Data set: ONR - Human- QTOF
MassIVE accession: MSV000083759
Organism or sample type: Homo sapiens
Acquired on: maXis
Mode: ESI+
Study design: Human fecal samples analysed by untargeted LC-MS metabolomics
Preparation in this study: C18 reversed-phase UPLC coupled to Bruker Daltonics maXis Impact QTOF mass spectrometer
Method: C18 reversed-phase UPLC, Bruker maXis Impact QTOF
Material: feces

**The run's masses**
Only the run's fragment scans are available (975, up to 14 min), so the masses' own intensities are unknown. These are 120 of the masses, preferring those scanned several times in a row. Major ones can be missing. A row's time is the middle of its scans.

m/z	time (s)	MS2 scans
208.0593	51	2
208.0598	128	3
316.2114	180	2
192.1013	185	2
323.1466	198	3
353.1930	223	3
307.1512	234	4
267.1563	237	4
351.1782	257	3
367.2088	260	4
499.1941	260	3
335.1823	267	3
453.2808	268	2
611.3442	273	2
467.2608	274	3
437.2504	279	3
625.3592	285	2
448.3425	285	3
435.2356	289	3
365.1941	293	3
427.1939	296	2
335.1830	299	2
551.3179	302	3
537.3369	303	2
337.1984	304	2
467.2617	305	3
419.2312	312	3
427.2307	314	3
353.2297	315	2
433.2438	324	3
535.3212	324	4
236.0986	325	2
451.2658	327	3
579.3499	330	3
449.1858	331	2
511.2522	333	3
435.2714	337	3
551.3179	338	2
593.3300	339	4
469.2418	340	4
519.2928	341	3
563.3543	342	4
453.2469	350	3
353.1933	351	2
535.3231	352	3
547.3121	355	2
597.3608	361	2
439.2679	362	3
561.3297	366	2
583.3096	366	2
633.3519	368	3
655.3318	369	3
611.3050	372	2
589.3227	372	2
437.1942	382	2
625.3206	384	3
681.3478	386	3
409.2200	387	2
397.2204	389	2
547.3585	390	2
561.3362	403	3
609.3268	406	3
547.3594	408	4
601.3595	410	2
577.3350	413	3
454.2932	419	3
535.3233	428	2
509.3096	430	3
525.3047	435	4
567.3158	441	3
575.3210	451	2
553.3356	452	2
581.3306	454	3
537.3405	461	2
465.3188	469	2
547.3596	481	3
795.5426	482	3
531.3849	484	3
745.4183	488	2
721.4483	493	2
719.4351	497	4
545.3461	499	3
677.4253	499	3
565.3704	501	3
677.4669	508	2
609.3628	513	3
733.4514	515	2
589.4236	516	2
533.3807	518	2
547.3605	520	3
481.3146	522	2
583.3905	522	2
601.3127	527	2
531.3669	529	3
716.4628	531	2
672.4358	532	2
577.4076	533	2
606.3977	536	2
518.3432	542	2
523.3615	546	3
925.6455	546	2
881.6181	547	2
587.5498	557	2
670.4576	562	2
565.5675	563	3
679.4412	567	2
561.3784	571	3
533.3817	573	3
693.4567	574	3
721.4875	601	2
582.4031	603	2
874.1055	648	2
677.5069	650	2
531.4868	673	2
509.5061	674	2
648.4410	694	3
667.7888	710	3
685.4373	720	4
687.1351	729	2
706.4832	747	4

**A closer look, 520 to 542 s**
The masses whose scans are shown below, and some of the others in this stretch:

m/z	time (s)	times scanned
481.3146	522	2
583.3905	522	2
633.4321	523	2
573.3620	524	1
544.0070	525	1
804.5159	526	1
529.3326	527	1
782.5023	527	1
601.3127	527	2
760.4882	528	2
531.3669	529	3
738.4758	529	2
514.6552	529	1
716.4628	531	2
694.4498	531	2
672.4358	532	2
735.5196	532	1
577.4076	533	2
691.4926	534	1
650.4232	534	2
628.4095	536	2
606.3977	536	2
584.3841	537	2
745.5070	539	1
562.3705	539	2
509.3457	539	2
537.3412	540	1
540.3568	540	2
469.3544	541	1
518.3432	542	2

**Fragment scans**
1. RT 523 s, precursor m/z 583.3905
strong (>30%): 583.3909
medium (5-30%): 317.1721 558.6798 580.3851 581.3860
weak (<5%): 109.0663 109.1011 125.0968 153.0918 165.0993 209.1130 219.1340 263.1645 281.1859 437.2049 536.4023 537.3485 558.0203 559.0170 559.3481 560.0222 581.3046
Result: Precursor loses C2H6O to 537.3485. Small ions: 109.1011 C8H13+. No formula scored well. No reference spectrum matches.

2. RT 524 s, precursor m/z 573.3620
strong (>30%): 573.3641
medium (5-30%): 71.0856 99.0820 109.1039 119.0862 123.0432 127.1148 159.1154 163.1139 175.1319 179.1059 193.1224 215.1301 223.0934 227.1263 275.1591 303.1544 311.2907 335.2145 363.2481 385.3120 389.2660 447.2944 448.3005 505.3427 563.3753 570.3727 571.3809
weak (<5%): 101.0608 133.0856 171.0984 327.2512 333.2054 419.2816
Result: Small ions: 133.0856 C6H13O3+, 71.0856 C5H11+. Possible markers: 133.0856 (polyethylene glycol unit). No formula scored well. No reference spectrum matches.

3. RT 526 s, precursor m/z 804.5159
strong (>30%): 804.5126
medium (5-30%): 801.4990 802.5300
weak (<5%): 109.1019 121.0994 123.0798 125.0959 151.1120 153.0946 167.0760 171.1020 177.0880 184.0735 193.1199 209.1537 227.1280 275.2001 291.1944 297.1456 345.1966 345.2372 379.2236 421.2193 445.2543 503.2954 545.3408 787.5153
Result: Small ions: 171.1020 C9H15O3+, 151.1120 C10H15O+, 125.0959 C8H13O+. No formula scored well. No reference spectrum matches.

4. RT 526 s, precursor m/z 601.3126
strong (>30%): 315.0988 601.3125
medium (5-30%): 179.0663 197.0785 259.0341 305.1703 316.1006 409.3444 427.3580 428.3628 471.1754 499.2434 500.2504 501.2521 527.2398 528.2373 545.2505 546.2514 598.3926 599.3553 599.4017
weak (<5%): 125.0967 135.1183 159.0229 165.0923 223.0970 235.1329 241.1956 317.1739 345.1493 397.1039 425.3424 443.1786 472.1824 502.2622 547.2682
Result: Ion C28H51NaO10P+, likely [M+Na]+ of C28H51O10P; structure open. This scan alone may not settle the call.
Fragment ions: 125.0967 C8H13O+; 197.0785 C8H14NaO4+; 223.0970 C12H15O4+; 235.1329 C14H19O3+; 241.1956 C18H25+; 259.0341 C8H13NaO6P+; 305.1703 C16H26NaO4+; 317.1739 C19H25O4+; 443.1786 C19H33NaO8P+; 471.1754 C20H33NaO9P+; 527.2398 C24H41NaO9P+ loss of C4H10O; 545.2505 C24H43NaO10P+ loss of C4H8; 601.3125 C28H51NaO10P+ precursor

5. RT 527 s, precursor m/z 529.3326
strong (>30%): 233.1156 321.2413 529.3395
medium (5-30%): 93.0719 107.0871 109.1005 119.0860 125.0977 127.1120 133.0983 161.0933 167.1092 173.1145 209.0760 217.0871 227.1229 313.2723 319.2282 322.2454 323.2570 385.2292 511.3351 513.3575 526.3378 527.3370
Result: Small ions: 127.1120 C8H15O+, 119.0860 C9H11+, 109.1005 C8H13+. No formula scored well. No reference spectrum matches.

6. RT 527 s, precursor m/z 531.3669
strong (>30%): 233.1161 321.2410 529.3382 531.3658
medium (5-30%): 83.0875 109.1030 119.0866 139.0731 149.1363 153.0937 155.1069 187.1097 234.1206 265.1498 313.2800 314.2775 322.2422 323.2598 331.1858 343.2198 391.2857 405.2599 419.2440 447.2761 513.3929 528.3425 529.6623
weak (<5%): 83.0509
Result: Ion C30H52NaO6+, likely [M+Na]+ of C30H52O6; structure open. This scan alone may not settle the call.
Fragment ions: 139.0731 C6H12NaO2+; 155.1069 C9H15O2+; 187.1097 C11H16NaO+; 233.1161 C14H17O3+; 405.2599 C22H38NaO5+; 531.3658 C30H52NaO6+ precursor

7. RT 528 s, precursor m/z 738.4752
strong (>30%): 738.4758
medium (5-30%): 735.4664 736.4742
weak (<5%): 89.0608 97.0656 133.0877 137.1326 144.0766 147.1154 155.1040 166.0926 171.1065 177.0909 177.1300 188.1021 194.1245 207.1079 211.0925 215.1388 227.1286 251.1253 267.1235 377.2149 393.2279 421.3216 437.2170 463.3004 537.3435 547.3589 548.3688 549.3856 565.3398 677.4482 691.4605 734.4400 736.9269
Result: Small ions: 144.0766 C5H10N3O2+, 137.1326 C10H17+. No formula scored well. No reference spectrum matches.

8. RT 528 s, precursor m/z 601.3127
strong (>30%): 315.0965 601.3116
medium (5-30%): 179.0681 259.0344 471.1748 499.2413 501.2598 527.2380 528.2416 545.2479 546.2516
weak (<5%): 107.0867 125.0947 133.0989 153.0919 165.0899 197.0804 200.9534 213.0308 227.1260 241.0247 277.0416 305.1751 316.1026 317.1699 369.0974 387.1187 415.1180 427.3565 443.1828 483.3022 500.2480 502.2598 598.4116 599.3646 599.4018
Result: Ion C28H51NaO10P+, likely [M+Na]+ of C28H51O10P; structure open.
Fragment ions: 179.0681 C8H12NaO3+; 197.0804 C10H13O4+; 259.0344 C8H13NaO6P+; 305.1751 C18H25O4+; 315.0965 C12H21NaO6P+; 471.1748 C20H33NaO9P+; 499.2413 C23H41NaO8P+; 527.2380 C24H41NaO9P+ loss of C4H10O; 545.2479 C24H43NaO10P+ loss of C4H8; 601.3116 C28H51NaO10P+ precursor

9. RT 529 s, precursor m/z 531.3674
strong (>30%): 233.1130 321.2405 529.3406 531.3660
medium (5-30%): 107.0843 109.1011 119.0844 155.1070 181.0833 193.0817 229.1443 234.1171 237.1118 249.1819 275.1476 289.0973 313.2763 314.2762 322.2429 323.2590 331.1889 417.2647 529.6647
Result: Best ion formula, uncertain: C30H52NaO6+. This scan alone may not settle the call.

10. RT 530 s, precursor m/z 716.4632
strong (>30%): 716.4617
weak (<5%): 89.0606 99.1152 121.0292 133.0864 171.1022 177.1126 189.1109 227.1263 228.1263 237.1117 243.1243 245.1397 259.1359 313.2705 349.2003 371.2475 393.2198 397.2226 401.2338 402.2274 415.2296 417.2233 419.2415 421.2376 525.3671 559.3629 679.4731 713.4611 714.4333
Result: Best ion formula, uncertain: C34H70NO12S+. This scan alone may not settle the call.

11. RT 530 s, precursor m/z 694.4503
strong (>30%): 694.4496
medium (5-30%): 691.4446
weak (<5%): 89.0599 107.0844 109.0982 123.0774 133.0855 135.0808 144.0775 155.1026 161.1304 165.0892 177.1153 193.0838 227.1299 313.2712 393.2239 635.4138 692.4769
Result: Small ions: 135.0808 C9H11O+, 89.0599 C4H9O2+. Possible markers: 89.0599 (polyethylene glycol unit). No formula scored well. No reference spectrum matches.

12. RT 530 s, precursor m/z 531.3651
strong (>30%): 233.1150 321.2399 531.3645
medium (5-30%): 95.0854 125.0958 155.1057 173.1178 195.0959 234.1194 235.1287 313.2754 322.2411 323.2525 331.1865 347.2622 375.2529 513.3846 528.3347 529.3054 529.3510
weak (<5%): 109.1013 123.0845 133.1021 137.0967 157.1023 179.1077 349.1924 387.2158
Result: Ion C30H52NaO6+, likely [M+Na]+ of C30H52O6; structure open.
Fragment ions: 95.0854 C7H11+; 109.1013 C8H13+; 125.0958 C8H13O+; 137.0967 C9H13O+; 155.1057 C9H15O2+; 173.1178 C9H17O3+; 233.1150 C12H18NaO3+; 321.2399 C18H34NaO3+; 331.1865 C18H28NaO4+; 375.2529 C23H35O4+; 531.3645 C30H52NaO6+ precursor

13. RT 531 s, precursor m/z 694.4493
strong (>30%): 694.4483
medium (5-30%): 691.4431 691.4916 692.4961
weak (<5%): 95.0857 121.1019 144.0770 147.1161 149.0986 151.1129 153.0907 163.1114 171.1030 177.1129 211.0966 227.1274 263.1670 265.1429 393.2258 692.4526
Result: Small ions: 147.1161 C11H15+, 95.0857 C7H11+. No formula scored well. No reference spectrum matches.

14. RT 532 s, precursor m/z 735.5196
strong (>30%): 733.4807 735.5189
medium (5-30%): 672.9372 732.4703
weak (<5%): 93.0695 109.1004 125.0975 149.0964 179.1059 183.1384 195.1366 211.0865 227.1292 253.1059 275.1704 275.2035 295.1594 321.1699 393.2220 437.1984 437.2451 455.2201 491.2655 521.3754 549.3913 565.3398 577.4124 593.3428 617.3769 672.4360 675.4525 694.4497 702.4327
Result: Small ions: 149.0964 C10H13O+, 109.1004 C8H13+, 93.0695 C7H9+. No formula scored well. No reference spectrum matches.

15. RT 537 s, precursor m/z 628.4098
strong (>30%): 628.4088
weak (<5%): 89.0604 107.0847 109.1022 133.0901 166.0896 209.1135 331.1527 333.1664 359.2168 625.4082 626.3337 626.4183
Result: Best ion formula, uncertain: C30H62NO10S+. This scan alone may not settle the call.

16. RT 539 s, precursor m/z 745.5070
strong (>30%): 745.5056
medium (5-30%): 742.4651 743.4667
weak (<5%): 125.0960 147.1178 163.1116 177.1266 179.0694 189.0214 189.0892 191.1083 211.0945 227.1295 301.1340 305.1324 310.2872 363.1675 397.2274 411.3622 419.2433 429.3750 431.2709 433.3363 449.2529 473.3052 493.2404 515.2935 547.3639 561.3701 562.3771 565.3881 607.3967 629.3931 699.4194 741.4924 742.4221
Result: Small ions: 163.1116 C11H15O+, 125.0960 C8H13O+. No formula scored well. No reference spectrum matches.

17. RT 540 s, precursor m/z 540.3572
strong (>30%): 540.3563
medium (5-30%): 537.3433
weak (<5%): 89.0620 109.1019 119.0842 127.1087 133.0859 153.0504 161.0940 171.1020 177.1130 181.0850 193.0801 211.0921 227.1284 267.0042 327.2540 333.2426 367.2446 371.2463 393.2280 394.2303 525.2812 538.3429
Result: Small ions: 171.1020 C9H15O3+, 133.0859 C6H13O3+. Possible markers: 133.0859 (polyethylene glycol unit). No formula scored well. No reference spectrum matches.

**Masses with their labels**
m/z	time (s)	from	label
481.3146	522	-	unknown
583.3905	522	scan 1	unknown
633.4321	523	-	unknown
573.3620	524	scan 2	unknown
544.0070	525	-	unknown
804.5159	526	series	likely a PEG-type polymer or detergent, in a series with steps of C2H4O
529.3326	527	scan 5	unknown
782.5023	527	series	likely a PEG-type polymer or detergent, in a series with steps of C2H4O
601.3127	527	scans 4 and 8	probably C28H51O10P [M+Na]+
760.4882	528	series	likely a PEG-type polymer or detergent, in a series with steps of C2H4O
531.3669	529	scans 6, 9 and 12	probably C30H52O6 [M+Na]+
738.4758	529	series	likely a PEG-type polymer or detergent, in a series with steps of C2H4O
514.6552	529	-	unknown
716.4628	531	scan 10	tentatively C34H70NO12S+, in a PEG-type series, so probably a contaminant
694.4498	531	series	likely a PEG-type polymer or detergent, in a series with steps of C2H4O
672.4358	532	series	likely a PEG-type polymer or detergent, in a series with steps of C2H4O
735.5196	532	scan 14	unknown
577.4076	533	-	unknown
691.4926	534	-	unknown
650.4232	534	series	likely a PEG-type polymer or detergent, in a series with steps of C2H4O
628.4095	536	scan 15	tentatively C30H62NO10S+, in a PEG-type series, so probably a contaminant
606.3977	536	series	likely a PEG-type polymer or detergent, in a series with steps of C2H4O
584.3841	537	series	likely a PEG-type polymer or detergent, in a series with steps of C2H4O
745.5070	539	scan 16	unknown
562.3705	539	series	likely a PEG-type polymer or detergent, in a series with steps of C2H4O
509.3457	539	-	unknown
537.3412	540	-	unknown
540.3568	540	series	likely a PEG-type polymer or detergent, in a series with steps of C2H4O
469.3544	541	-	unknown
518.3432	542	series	likely a PEG-type polymer or detergent, in a series with steps of C2H4O